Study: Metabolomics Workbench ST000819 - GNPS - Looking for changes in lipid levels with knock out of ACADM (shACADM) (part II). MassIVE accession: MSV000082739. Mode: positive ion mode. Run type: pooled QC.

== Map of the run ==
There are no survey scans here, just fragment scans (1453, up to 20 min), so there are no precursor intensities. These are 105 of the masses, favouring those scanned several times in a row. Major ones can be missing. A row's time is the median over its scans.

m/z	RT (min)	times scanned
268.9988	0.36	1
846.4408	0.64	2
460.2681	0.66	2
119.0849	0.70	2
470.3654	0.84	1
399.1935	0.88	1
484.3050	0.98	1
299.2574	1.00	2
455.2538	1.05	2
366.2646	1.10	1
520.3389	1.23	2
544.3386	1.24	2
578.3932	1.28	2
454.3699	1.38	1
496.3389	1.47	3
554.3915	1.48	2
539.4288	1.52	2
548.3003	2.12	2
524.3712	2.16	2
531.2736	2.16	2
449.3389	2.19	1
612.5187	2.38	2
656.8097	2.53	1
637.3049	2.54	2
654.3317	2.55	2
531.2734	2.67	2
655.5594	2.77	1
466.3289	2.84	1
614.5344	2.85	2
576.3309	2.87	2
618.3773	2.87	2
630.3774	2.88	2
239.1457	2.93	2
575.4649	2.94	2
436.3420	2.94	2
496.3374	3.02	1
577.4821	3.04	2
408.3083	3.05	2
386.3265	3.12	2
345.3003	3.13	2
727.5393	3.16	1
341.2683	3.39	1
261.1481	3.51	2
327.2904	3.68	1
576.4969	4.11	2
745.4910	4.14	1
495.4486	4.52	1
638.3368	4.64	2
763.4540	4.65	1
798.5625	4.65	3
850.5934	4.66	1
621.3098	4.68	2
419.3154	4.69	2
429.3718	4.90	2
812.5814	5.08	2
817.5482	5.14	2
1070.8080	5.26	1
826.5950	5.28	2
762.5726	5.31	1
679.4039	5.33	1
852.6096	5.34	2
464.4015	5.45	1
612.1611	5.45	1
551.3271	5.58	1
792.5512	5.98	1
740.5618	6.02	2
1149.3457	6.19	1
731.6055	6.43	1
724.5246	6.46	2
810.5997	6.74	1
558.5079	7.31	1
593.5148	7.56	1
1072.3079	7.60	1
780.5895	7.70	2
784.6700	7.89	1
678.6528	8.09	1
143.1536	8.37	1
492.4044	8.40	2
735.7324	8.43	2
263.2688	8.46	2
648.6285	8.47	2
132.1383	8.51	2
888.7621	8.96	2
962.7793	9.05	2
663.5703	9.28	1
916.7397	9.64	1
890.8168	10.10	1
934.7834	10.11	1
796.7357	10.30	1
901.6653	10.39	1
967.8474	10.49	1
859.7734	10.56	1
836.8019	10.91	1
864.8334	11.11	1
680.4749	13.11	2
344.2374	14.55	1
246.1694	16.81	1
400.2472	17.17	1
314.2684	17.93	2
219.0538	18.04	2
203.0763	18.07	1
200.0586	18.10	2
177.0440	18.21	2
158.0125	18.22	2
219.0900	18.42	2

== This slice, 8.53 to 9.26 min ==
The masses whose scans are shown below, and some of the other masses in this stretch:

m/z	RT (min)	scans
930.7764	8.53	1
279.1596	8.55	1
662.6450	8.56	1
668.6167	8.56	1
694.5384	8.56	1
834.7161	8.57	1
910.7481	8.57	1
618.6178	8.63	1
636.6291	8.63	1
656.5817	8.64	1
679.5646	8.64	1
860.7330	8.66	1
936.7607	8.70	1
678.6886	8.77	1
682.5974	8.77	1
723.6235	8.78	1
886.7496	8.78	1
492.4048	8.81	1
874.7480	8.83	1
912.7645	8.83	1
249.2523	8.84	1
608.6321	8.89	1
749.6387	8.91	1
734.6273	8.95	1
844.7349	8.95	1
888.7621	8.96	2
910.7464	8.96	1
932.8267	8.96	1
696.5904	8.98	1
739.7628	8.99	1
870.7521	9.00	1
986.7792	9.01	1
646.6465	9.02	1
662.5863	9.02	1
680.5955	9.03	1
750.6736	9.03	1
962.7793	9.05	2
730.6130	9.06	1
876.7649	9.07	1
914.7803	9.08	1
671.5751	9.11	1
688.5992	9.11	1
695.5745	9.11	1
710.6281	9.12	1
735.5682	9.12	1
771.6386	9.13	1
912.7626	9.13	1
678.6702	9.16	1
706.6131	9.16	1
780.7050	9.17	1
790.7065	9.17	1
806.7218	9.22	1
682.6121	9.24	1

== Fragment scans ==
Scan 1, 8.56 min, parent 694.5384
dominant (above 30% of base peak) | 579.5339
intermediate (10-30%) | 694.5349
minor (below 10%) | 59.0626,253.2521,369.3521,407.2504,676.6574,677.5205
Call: Ion formula C39H77KNO6+; adduct and structure open. This ion alone may not settle the call. Confidence 0.94.
Peaks:
- 694.5349 C39H77KNO6+ (precursor)
- 579.5339 C37H71O4+

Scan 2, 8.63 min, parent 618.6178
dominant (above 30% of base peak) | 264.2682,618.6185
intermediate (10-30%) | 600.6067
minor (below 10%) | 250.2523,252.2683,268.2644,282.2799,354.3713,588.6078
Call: Ion formula C41H80NO2+; adduct and structure open. Confidence 1.00. Likely class: Sphingolipids.
Peaks:
- 618.6185 C41H80NO2+ (precursor)
- 600.6067 C41H78NO+ loss of H2O
- 588.6078 C40H78NO+ loss of CH2O
- 282.2799 C18H36NO+
- 264.2682 C18H34N+
- 252.2683 C17H34N+
- 250.2523 C17H32N+

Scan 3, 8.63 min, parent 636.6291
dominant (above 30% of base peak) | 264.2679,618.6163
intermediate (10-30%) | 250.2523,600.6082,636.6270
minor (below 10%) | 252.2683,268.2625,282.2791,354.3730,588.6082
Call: Cer 18:1;O2/23:0, C41H81NO3, [M+H]+; ceramide by its class-specific fragments.
Peaks:
- 636.6270 C41H82NO3+ (precursor)
- 618.6163 C41H80NO2+ loss of H2O
- 600.6082 C41H78NO+ loss of 2 H2O
- 588.6082 C40H78NO+ loss of CH4O2
- 282.2791 C18H36NO+
- 264.2679 C18H34N+
- 252.2683 C17H34N+
- 250.2523 C17H32N+

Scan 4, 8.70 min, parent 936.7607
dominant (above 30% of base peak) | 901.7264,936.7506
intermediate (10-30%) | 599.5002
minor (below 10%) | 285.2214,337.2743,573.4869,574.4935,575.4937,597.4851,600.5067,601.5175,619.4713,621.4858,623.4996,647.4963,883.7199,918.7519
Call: Tentative composition C59H102NO7+.
Peaks:
- 901.7264 C59H97O6+ loss of H2O + NH3
- 621.4858 C41H65O4+
- 599.5002 C39H67O4+
- 597.4851 C39H65O4+

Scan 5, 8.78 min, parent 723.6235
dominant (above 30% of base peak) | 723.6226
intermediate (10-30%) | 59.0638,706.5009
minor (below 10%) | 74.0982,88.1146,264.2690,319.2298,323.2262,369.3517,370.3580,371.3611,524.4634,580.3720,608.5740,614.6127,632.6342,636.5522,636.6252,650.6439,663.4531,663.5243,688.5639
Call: Ion formula C43H83N2O6+; adduct and structure open. This ion alone may not settle the call.

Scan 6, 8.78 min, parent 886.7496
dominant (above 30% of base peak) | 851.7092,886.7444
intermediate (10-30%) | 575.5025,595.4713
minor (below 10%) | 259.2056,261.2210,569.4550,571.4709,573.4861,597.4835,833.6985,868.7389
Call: Tentative composition C55H100NO7+.
Peaks:
- 886.7444 C55H100NO7+ (precursor)
- 851.7092 C55H95O6+ loss of H2O + NH3
- 833.6985 C55H93O5+ loss of 2 H2O + NH3
- 575.5025 C37H67O4+
- 573.4861 C37H65O4+
- 571.4709 C37H63O4+

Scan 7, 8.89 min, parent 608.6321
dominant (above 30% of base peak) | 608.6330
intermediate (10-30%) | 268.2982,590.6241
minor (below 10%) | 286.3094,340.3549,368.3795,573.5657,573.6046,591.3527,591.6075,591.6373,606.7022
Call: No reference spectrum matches. Formula: undetermined. Mass differences fit NH3 to 591.6075, H2O to 590.6241.

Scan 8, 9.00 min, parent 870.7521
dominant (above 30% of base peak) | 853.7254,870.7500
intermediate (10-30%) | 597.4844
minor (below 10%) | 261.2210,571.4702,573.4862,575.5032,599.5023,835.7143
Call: C55H100NO6+; most likely C55H96O6 as [M+NH4]+. No structure assigned. Confidence 0.97. Likely class: Glycerolipids.
Peaks:
- 870.7500 C55H100NO6+ (precursor)
- 853.7254 C55H97O6+ loss of NH3
- 835.7143 C55H95O5+ loss of H2O + NH3
- 575.5032 C37H67O4+
- 573.4862 C37H65O4+

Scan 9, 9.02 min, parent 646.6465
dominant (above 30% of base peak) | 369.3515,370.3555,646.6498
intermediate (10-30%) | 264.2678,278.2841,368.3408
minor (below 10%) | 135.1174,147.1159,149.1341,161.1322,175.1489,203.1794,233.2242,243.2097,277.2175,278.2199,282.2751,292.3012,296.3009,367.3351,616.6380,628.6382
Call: Tentative composition C43H84NO2+.

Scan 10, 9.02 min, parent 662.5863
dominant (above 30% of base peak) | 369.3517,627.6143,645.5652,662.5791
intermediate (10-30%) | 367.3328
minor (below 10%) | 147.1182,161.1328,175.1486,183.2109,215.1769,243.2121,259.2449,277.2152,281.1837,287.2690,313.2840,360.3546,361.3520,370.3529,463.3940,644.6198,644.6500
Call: cholesteryl ester; CE 18:4; C45H72O2; [M+NH4]+.
Peaks:
- 369.3517 C27H45+
- 277.2152 C18H29O2+

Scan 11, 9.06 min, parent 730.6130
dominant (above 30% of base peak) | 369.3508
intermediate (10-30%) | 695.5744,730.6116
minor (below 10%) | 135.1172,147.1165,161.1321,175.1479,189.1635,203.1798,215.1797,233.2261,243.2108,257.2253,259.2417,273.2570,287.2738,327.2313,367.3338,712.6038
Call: Probably CE 22:6;O, C49H76O3, as [M+NH4]+. Confidence 0.85.
Peaks:
- 730.6116 C49H80NO3+ (precursor)
- 695.5744 C49H75O2+ loss of H2O + NH3
- 369.3508 C27H45+
- 327.2313 C22H31O2+

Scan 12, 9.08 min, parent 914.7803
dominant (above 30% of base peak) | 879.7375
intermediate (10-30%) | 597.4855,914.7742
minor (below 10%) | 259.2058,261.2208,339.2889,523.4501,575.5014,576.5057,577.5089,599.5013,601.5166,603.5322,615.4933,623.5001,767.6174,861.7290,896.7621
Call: Ion formula C57H104NO7+; adduct and structure open.

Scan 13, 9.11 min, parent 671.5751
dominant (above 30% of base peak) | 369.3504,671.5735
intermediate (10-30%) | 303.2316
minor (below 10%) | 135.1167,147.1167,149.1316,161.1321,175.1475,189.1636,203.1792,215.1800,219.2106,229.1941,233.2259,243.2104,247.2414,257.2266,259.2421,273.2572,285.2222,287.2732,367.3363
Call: Probably CE 20:5, C47H74O2, as [M+H]+. Confidence 0.75.
Peaks:
- 671.5735 C47H75O2+ (precursor)
- 369.3504 C27H45+
- 367.3363 C27H43+
- 303.2316 C20H31O2+
- 243.2104 C18H27+
- 161.1321 C12H17+
- 147.1167 C11H15+

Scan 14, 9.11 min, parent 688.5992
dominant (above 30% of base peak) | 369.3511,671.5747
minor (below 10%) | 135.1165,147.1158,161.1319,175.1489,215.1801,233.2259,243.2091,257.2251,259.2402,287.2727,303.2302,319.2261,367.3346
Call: Elutes with scan 13, and together they fit one molecule, C47H74O2, as [M+H]+ there and [M+NH4]+ here. cholesteryl ester; CE 20:5; C47H74O2; [M+NH4]+.
Peaks:
- 671.5747 C47H75O2+ loss of NH3
- 369.3511 C27H45+
- 303.2302 C20H31O2+

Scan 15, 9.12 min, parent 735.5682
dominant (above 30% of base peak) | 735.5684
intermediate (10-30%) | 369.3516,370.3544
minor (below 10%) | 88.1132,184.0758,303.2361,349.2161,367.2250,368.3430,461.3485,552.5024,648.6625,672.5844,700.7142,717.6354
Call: Elutes with scan 11, and together they fit one molecule, C49H76O3, as [M+NH4]+ there and [M+Na]+ here. Probably CE 22:6;O, C49H76O3, as [M+Na]+. This ion alone may not settle the call. Confidence 0.79.
Peaks:
- 735.5684 C49H76NaO3+ (precursor)
- 369.3516 C27H45+
- 349.2161 C24H29O2+

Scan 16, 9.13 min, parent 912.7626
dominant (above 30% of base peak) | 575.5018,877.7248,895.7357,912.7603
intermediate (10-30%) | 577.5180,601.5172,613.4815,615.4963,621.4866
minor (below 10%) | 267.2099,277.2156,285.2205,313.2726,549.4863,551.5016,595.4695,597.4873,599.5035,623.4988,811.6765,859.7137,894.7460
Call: Tentative composition C57H102NO7+.
Peaks:
- 912.7603 C57H102NO7+ (precursor)
- 895.7357 C57H99O7+ loss of NH3
- 877.7248 C57H97O6+ loss of H2O + NH3
- 615.4963 C39H67O5+
- 613.4815 C39H65O5+
- 601.5172 C39H69O4+
- 597.4873 C39H65O4+
- 595.4695 C39H63O4+
- 577.5180 C37H69O4+
- 575.5018 C37H67O4+
- 285.2205 C20H29O+

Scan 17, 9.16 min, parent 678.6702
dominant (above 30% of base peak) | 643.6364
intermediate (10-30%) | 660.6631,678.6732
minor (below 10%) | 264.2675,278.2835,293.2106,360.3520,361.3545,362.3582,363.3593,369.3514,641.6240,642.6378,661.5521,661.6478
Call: A weak lead: Cer 44:1;O2, C44H87NO3, [M+H]+. Confidence 0.65.
Peaks:
- 678.6732 C44H88NO3+ (precursor)
- 660.6631 C44H86NO2+ loss of H2O
- 643.6364 C44H83O2+ loss of H2O + NH3
- 369.3514 C27H45+
- 278.2835 C19H36N+

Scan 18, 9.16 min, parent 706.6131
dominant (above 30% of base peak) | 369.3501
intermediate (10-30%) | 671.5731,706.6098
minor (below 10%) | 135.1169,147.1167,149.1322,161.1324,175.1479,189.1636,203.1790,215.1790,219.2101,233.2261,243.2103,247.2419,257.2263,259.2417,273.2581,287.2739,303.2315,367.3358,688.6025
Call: Ion formula C47H80NO3+; adduct and structure open. Confidence 1.00. Likely class: Steroids and steroid derivatives.
Peaks:
- 706.6098 C47H80NO3+ (precursor)
- 671.5731 C47H75O2+ loss of H2O + NH3
- 369.3501 C27H45+
- 367.3358 C27H43+
- 303.2315 C20H31O2+

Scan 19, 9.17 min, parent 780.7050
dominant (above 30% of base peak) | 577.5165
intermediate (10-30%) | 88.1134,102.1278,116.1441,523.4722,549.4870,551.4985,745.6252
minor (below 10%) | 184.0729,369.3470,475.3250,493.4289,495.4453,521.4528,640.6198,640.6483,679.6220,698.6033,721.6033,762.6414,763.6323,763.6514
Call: Tentative composition C48H94NO6+.
Peaks:
- 577.5165 C37H69O4+
- 549.4870 C35H65O4+
- 523.4722 C33H63O4+

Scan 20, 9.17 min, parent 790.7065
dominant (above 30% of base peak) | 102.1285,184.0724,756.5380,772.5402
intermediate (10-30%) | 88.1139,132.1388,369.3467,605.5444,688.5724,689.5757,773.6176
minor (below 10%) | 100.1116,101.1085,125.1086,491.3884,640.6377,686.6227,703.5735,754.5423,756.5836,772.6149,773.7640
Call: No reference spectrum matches. Formula: undetermined. Fragments with one fitting formula: 132.1388 C7H18NO+, 102.1285 C6H16N+, 100.1116 C6H14N+.

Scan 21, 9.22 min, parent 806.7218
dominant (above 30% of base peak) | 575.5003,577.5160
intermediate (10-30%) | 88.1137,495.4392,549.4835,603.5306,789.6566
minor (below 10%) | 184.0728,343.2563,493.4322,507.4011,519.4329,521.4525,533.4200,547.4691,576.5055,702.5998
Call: Ion formula C50H96NO6+; adduct and structure open. Confidence 0.98.
Peaks:
- 577.5160 C37H69O4+
- 575.5003 C37H67O4+
- 547.4691 C35H63O4+
- 495.4392 C31H59O4+

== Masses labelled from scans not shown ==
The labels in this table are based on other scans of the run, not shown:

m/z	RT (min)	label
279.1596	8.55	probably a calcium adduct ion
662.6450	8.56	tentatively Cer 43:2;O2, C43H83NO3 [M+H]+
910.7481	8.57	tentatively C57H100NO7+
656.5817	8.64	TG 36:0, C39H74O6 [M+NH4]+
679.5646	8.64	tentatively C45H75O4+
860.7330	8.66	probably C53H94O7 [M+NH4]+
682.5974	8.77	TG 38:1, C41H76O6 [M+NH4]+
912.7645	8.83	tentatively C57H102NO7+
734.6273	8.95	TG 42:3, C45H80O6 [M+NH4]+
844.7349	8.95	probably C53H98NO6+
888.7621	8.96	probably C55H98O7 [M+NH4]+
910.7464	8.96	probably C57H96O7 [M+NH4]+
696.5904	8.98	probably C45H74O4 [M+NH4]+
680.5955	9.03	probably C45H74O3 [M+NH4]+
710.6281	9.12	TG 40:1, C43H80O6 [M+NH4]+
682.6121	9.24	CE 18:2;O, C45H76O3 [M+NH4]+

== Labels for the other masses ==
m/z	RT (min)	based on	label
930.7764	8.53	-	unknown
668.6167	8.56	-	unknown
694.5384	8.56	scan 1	probably C39H77KNO6+
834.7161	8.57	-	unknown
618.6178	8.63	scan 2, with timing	probably [M+H-H2O]+ of the molecule that gives 636.6291 (Cer 18:1;O2/23:0)
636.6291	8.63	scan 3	Cer 18:1;O2/23:0, C41H81NO3 [M+H]+
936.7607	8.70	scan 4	tentatively C59H102NO7+
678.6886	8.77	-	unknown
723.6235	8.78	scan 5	probably C43H83N2O6+
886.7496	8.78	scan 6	tentatively C55H100NO7+
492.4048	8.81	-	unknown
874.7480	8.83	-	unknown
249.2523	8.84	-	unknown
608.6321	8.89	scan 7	unknown
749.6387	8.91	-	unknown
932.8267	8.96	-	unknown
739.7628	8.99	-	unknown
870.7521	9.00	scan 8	probably C55H96O6 [M+NH4]+
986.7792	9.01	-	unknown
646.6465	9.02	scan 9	tentatively C43H84NO2+
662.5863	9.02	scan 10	CE 18:4, C45H72O2 [M+NH4]+
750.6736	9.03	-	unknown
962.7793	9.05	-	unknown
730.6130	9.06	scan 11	likely CE 22:6;O, C49H76O3 [M+NH4]+
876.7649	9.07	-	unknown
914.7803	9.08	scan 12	probably C57H104NO7+
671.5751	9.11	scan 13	likely CE 20:5, C47H74O2 [M+H]+
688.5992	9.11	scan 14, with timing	probably [M+NH4]+ of the molecule that gives 671.5751 (likely CE 20:5)
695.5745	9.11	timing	probably [M+H-H2O]+ of the molecule that gives 730.6130 (likely CE 22:6;O)
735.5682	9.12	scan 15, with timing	probably [M+Na]+ of the molecule that gives 730.6130 (likely CE 22:6;O)
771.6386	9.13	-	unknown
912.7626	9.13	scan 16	tentatively C57H102NO7+
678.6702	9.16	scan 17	tentatively Cer 44:1;O2, C44H87NO3 [M+H]+
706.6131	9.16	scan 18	C47H80NO3+
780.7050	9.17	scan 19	tentatively C48H94NO6+
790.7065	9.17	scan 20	unknown
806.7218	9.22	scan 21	C50H96NO6+

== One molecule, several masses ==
- At 8.63 min, 2 masses probably come from one molecule, Cer 18:1;O2/23:0 (C41H81NO3): 636.6291 [M+H]+ and 618.6178 [M+H-H2O]+.
- At 9.06 min, 3 masses probably come from one molecule, likely CE 22:6;O (C49H76O3): 730.6130 [M+NH4]+, 735.5682 [M+Na]+ and 695.5745 [M+H-H2O]+.
- At 9.11 min, 2 masses probably come from one molecule, likely CE 20:5 (C47H74O2): 671.5751 [M+H]+ and 688.5992 [M+NH4]+.